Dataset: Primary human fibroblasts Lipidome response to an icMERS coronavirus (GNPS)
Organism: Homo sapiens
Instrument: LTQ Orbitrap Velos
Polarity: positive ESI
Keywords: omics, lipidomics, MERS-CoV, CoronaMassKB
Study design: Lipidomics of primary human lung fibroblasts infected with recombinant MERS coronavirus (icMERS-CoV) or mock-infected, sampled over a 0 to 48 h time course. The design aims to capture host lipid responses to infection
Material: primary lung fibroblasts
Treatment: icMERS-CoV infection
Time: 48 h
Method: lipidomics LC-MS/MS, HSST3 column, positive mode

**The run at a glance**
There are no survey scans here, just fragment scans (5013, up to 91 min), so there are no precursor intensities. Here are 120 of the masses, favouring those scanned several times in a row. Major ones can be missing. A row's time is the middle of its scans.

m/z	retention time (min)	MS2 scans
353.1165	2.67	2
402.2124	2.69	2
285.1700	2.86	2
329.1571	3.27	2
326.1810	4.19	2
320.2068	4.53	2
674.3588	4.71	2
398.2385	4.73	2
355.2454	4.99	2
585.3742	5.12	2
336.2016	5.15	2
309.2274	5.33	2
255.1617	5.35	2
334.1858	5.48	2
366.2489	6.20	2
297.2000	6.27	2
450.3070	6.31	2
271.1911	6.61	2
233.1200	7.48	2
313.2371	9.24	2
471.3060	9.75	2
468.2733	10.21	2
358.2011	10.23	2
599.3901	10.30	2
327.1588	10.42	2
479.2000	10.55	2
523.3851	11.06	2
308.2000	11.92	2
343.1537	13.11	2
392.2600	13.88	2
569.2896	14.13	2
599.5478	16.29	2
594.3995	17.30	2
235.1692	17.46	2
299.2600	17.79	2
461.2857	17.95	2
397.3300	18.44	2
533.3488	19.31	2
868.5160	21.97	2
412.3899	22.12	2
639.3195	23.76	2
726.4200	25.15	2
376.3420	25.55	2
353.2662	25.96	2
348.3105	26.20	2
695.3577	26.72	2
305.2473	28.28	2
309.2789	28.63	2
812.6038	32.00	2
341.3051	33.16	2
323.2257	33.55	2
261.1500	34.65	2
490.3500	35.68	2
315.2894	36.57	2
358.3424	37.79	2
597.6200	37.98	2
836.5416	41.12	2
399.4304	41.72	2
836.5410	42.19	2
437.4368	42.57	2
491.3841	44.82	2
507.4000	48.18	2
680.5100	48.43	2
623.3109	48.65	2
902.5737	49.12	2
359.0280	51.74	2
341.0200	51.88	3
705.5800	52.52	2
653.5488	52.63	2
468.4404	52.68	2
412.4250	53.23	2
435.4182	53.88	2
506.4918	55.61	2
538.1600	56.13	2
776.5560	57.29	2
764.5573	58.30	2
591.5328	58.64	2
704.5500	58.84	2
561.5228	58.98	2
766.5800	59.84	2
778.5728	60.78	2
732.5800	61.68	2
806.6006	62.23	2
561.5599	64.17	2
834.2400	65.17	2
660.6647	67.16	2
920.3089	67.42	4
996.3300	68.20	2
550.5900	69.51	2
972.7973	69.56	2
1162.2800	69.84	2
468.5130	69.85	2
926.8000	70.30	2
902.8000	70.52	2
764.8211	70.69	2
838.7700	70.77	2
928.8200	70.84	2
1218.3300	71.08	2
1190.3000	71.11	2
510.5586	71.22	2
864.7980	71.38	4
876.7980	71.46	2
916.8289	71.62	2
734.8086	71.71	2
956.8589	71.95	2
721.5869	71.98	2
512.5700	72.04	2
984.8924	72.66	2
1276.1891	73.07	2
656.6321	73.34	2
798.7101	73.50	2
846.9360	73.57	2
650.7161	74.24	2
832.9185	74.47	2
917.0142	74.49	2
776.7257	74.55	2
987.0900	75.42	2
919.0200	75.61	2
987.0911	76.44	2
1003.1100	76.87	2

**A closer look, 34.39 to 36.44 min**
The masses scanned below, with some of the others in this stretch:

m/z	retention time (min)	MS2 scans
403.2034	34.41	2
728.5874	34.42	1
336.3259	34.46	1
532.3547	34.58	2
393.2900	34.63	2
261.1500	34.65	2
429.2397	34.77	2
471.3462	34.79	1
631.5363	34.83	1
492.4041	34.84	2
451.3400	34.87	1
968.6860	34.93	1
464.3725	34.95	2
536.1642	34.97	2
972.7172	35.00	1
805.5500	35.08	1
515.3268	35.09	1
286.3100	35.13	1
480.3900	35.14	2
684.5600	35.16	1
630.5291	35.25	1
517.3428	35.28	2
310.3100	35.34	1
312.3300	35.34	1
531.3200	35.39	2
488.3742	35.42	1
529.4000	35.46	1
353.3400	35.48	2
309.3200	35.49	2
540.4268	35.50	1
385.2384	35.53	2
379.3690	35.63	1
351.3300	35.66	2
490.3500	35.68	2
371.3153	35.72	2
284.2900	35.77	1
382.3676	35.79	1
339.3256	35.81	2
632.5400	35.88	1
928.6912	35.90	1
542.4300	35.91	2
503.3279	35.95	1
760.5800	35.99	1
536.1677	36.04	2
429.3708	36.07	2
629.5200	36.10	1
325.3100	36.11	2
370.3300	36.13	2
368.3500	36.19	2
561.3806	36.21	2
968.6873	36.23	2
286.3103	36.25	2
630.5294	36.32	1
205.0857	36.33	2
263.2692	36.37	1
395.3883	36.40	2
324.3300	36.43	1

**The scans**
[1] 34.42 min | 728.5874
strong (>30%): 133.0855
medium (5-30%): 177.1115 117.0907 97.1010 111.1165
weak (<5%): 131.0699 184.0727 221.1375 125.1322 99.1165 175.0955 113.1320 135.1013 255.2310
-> Tentatively CCCCCCCCCCCCCCCCCCOCCOCCOCCOCCOCCOCCOCCOCCOCCOCCO or a related isomer (C38H78O11, [M+NH4]+). Likely class: Organooxygen compounds.
Assigned peaks:
- 97.1010 C7H13+
- 111.1165 C8H15+
- 117.0907 C6H13O2+
- 131.0699 C6H11O3+
Ranked candidates for C38H78O11 [M+NH4]+:
- CCCCCCCCCCCCCCCCCCOCCOCCOCCOCCOCCOCCOCCOCCOCCOCCO (0.37)
- something else (0.63)

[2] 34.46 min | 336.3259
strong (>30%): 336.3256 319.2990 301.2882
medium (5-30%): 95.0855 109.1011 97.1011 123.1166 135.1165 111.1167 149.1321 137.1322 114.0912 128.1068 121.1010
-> Ion formula C22H42NO+; adduct and structure open.
Assigned peaks:
- 95.0855 C7H11+
- 97.1011 C7H13+
- 109.1011 C8H13+
- 111.1167 C8H15+
- 114.0912 C6H12NO+
- 121.1010 C9H13+
- 123.1166 C9H15+
- 128.1068 C7H14NO+
- 135.1165 C10H15+
- 137.1322 C10H17+
- 149.1321 C11H17+
- 301.2882 C22H37+ loss of H2O + NH3
- 319.2990 C22H39O+ loss of NH3
- 336.3256 C22H42NO+ precursor

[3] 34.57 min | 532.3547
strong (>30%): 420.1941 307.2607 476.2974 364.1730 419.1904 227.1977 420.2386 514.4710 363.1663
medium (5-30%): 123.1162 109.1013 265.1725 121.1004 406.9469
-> Small ions: 109.1013 C8H13+.

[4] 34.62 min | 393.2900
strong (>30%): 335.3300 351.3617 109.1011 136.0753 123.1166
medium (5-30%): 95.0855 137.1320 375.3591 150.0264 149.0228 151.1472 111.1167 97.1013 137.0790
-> Small ions: 137.1320 C10H17+, 123.1166 C9H15+, 111.1167 C8H15+, 109.1011 C8H13+, 97.1013 C7H13+, 95.0855 C7H11+.

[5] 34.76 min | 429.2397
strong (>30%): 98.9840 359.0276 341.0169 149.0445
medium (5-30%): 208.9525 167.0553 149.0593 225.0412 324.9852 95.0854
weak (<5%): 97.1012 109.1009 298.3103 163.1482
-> Reads as siloxane background ion.

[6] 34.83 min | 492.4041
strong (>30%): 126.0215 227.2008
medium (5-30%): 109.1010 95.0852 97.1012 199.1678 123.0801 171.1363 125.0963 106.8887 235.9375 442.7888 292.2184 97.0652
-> Small ions: 109.1010 C8H13+, 97.1012 C7H13+, 95.0852 C7H11+.

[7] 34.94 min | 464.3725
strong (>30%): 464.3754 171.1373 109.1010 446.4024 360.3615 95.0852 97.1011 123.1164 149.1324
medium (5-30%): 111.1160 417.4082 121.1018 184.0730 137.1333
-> Best ion formula, uncertain: C28H50NO4+. A better scan would help confirm this.
Assigned peaks:
- 95.0852 C7H11+
- 97.1011 C7H13+
- 109.1010 C8H13+
- 111.1160 C8H15+
- 121.1018 C9H13+
- 123.1164 C9H15+
- 137.1333 C10H17+
- 149.1324 C11H17+
- 171.1373 C10H19O2+
- 360.3615 C25H46N+
- 464.3754 C28H50NO4+ precursor

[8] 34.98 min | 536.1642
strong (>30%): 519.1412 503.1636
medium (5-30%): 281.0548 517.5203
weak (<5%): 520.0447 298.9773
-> Reads as siloxane background ion. A better scan would help confirm this.

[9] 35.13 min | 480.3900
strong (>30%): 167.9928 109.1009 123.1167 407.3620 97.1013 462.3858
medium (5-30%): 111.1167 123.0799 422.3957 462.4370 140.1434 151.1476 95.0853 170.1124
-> Small ions: 151.1476 C11H19+, 140.1434 C9H18N+, 123.1167 C9H15+, 111.1167 C8H15+, 109.1009 C8H13+, 97.1013 C7H13+, 95.0853 C7H11+.

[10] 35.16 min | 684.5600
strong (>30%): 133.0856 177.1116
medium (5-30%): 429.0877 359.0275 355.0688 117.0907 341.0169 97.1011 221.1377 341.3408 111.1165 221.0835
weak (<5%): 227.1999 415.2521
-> Reads as siloxane background ion.

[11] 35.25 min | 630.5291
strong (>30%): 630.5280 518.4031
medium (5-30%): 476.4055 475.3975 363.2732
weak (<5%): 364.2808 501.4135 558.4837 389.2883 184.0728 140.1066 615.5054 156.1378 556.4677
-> Formula candidates: C36H72NO7+ 0.58. Under C36H72NO7+: fragments: 518.4031 C28H56NO7+, 501.4135 C29H57O6+, 475.3975 C27H55O6+, 389.2883 C21H41O6+, 363.2732 C19H39O6+.

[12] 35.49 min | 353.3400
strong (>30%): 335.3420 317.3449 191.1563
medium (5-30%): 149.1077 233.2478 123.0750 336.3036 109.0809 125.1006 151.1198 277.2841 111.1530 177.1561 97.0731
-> Ion formula C23H45O2+; adduct and structure open. A better scan would help confirm this. Much of the strong signal is not assigned to this ion.

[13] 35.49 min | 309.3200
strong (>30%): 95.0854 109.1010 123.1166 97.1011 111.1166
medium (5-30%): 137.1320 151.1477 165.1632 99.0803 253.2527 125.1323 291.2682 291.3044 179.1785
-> Small ions: 109.1010 C8H13+, 97.1011 C7H13+, 95.0854 C7H11+.

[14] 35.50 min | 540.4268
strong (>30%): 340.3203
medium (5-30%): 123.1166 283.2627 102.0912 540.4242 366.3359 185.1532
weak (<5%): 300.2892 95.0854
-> Likely formula C31H57NO6 ([M+H]+, ion C31H58NO6+). Likely class: Fatty Acyls.
Assigned peaks:
- 102.0912 C5H12NO+
- 123.1166 C9H15+
- 185.1532 C11H21O2+
- 283.2627 C18H35O2+
- 340.3203 C21H42NO2+
- 366.3359 C23H44NO2+
- 540.4242 C31H58NO6+ precursor
Ranked candidates for C31H57NO6 [M+H]+:
- CCCCCCCCCCCCCCCC(=O)OCCN1C(C)(C)CC(OC(=O)CCC(=O)O)CC1(C)C (in silico) (0.23)
- something else (0.77)

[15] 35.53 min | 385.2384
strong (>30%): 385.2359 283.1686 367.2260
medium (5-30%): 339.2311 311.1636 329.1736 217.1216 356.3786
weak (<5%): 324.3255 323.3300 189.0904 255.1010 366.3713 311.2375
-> Likely formula C24H32O4 ([M+H]+, ion C24H33O4+).
Assigned peaks:
- 189.0904 C12H13O2+
- 217.1216 C14H17O2+
- 255.1010 C16H15O3+
- 283.1686 C19H23O2+
- 311.1636 C20H23O3+ loss of C4H10O
- 311.2375 C22H31O+ loss of C2H2O3
- 329.1736 C20H25O4+ loss of C4H8
- 339.2311 C23H31O2+ loss of CH2O2
- 367.2260 C24H31O3+ loss of H2O
- 385.2359 C24H33O4+ precursor

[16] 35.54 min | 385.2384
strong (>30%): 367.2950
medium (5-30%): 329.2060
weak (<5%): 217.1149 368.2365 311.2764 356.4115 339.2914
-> Ion formula C24H33O4+; adduct and structure open. A better scan would help confirm this. Much of the strong signal is not assigned to this ion.

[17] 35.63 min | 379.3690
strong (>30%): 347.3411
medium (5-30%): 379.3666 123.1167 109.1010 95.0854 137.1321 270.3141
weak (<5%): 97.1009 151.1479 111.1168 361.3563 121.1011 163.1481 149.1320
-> Best ion formula, uncertain: C24H47N2O+.
Assigned peaks:
- 95.0854 C7H11+
- 97.1009 C7H13+
- 109.1010 C8H13+
- 111.1168 C8H15+
- 123.1167 C9H15+
- 137.1321 C10H17+
- 151.1479 C11H19+
- 270.3141 C18H40N+
- 347.3411 C23H43N2+ loss of CH4O
- 361.3563 C24H45N2+ loss of H2O
- 379.3666 C24H47N2O+ precursor

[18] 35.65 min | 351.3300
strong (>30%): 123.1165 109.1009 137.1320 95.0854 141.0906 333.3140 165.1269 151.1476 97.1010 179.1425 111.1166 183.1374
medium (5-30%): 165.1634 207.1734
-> Small ions: 151.1476 C11H19+, 137.1320 C10H17+, 123.1165 C9H15+, 111.1166 C8H15+, 109.1009 C8H13+, 97.1010 C7H13+, 95.0854 C7H11+.

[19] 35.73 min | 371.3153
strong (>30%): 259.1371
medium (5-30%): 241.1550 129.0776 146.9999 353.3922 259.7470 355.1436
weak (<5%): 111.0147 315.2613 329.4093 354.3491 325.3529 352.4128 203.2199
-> Best ion formula, uncertain: C22H43O4+. A better scan would help confirm this. Much of the strong signal is not assigned to this ion.

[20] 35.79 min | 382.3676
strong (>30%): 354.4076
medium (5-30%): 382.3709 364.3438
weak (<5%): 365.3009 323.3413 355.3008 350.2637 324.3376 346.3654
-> Best ion formula, uncertain: C24H48NO2+. A better scan would help confirm this. Much of the strong signal is not assigned to this ion.

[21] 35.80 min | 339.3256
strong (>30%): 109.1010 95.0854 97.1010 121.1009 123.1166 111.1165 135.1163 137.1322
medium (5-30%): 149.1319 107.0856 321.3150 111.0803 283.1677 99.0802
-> Ion formula C22H43O2+; adduct and structure open.
Assigned peaks:
- 95.0854 C7H11+
- 97.1010 C7H13+
- 99.0802 C6H11O+
- 107.0856 C8H11+
- 109.1010 C8H13+
- 111.0803 C7H11O+
- 111.1165 C8H15+
- 121.1009 C9H13+
- 123.1166 C9H15+
- 135.1163 C10H15+
- 137.1322 C10H17+
- 149.1319 C11H17+
- 321.3150 C22H41O+ loss of H2O

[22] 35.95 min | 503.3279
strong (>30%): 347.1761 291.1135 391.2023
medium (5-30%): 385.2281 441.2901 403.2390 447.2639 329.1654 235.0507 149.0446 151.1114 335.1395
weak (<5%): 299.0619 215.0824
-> Likely formula C30H47O4P ([M+H]+, ion C30H48O4P+). Likely class: Benzene and substituted derivatives.
Assigned peaks:
- 151.1114 C10H15O+
- 215.0824 C10H16O3P+
- 235.0507 C12H12O3P+
- 291.1135 C16H20O3P+
- 335.1395 C18H24O4P+
- 347.1761 C20H28O3P+
- 391.2023 C22H32O4P+
- 403.2390 C24H36O3P+
- 447.2639 C26H40O4P+ loss of C4H8
Ranked candidates for C30H47O4P [M+H]+:
- bis(2,4-ditert-butylphenyl) 2-hydroxyethyl phosphite, CC(C)(C)c1ccc(OP(OCCO)Oc2ccc(C(C)(C)C)cc2C(C)(C)C)c(C(C)(C)C)c1 (0.24)
- something else (0.76)

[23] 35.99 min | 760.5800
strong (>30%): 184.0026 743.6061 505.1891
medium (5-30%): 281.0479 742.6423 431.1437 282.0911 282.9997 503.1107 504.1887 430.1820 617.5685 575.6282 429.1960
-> Best ion formula, uncertain: C42H83NO8P+.

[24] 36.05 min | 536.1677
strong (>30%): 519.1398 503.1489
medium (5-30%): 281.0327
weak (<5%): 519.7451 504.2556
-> Reads as siloxane background ion. A better scan would help confirm this.

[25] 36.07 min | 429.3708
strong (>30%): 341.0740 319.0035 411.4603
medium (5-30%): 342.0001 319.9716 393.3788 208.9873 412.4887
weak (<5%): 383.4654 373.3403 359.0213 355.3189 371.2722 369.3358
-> Best ion formula, uncertain: C29H49O2+. A better scan would help confirm this. Much of the strong signal is not assigned to this ion.

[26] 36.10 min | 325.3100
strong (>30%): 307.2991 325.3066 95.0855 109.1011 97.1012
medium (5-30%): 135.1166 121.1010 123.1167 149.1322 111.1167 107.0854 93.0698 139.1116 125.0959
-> Likely formula C21H40O2 ([M+H]+, ion C21H41O2+). Likely class: Fatty Acyls.
Assigned peaks:
- 93.0698 C7H9+
- 95.0855 C7H11+
- 97.1012 C7H13+
- 107.0854 C8H11+
- 109.1011 C8H13+
- 111.1167 C8H15+
- 121.1010 C9H13+
- 123.1167 C9H15+
- 125.0959 C8H13O+
- 135.1166 C10H15+
- 139.1116 C9H15O+
- 149.1322 C11H17+
- 307.2991 C21H39O+ loss of H2O
- 325.3066 C21H41O2+ precursor

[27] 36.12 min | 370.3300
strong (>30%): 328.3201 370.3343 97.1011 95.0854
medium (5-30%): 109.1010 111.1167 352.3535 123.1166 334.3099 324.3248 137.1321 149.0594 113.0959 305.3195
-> Likely formula C22H43NO3 ([M+H]+, ion C22H44NO3+).
Assigned peaks:
- 95.0854 C7H11+
- 97.1011 C7H13+
- 109.1010 C8H13+
- 111.1167 C8H15+
- 113.0959 C7H13O+
- 123.1166 C9H15+
- 137.1321 C10H17+
- 324.3248 C21H42NO+ loss of CH2O2
- 328.3201 C20H42NO2+ loss of C2H2O
- 334.3099 C22H40NO+ loss of 2 H2O
- 370.3343 C22H44NO3+ precursor

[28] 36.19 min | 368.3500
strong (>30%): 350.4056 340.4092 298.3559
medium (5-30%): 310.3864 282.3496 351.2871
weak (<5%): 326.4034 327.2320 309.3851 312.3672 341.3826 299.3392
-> Ion formula C23H46NO2+; adduct and structure open. A better scan would help confirm this. Much of the strong signal is not assigned to this ion.

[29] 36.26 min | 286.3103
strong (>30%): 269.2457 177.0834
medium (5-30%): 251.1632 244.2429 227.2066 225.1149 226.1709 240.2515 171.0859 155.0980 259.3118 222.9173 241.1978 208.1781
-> Best ion formula, uncertain: C18H40NO+. A better scan would help confirm this.

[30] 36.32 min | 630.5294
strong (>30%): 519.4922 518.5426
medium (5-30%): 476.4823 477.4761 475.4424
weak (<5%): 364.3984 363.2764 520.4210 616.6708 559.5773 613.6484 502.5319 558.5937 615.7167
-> Reads as inorganic or metal-containing ion. A better scan would help confirm this.

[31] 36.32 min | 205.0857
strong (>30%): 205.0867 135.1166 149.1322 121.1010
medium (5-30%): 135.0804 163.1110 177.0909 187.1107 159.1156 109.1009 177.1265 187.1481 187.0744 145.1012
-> Ion formula C12H13O3+; adduct and structure open.

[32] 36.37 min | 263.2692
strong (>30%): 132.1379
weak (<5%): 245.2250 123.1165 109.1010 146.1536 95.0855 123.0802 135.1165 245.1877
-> Best ion formula, uncertain: C14H35N2O2+.
Assigned peaks:
- 132.1379 C7H18NO+

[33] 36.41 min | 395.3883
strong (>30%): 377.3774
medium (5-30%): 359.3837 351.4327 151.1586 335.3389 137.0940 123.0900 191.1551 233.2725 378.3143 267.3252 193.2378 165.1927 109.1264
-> Likely formula C26H50O2 ([M+H]+, ion C26H51O2+).
Assigned peaks:
- 377.3774 C26H49O+ loss of H2O

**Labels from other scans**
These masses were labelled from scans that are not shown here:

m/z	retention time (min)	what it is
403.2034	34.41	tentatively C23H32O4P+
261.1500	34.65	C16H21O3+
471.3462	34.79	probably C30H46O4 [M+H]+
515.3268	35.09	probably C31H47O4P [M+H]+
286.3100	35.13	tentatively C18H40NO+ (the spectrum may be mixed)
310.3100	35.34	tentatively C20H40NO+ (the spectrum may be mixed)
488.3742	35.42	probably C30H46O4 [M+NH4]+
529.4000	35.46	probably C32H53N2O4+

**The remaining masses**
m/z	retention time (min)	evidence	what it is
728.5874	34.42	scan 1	tentatively CCCCCCCCCCCCCCCCCCOCCOCCOCCOCCOCCOCCOCCOCCOCCOCCO or an isomer, C38H78O11 [M+NH4]+, usually a lab contaminant
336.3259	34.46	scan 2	C22H42NO+
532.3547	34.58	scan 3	no label
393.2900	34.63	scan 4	no label
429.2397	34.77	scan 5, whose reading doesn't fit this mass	no label
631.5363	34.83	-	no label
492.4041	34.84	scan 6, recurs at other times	no label (perhaps background, or a peak's tail)
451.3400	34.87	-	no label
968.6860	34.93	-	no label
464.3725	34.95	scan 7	tentatively C28H50NO4+
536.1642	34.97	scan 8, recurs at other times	probably a siloxane background ion (perhaps background, or a peak's tail)
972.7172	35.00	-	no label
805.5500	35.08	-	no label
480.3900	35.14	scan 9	no label
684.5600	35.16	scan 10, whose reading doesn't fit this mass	no label
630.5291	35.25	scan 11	no label
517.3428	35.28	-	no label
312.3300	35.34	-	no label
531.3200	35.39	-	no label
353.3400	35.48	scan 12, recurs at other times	probably C23H45O2+ (the spectrum may be mixed) (perhaps background, or a peak's tail)
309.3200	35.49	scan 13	no label
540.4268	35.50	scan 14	probably C31H57NO6 [M+H]+
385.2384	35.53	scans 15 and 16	probably C24H32O4 [M+H]+
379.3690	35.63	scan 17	tentatively C24H47N2O+
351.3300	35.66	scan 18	no label
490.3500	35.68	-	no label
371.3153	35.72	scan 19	tentatively C22H43O4+ (the spectrum may be mixed)
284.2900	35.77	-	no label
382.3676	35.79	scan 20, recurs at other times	tentatively C24H48NO2+ (the spectrum may be mixed) (perhaps background, or a peak's tail)
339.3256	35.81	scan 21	C22H43O2+
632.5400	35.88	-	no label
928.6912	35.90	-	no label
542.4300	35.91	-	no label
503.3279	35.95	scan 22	probably C30H47O4P [M+H]+
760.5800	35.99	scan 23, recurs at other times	tentatively C42H83NO8P+ (perhaps background, or a peak's tail)
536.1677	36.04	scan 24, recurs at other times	probably a siloxane background ion (perhaps background, or a peak's tail)
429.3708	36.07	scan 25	tentatively C29H49O2+ (the spectrum may be mixed)
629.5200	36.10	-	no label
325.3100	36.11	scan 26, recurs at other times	probably C21H40O2 [M+H]+ (perhaps background, or a peak's tail)
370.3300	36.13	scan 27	probably C22H43NO3 [M+H]+
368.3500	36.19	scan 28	probably C23H46NO2+ (the spectrum may be mixed)
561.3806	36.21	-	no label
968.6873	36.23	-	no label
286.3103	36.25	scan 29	tentatively C18H40NO+
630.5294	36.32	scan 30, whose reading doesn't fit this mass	no label
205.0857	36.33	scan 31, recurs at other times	probably C12H13O3+ (perhaps background, or a peak's tail)
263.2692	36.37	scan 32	tentatively C14H35N2O2+
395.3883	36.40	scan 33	probably C26H50O2 [M+H]+
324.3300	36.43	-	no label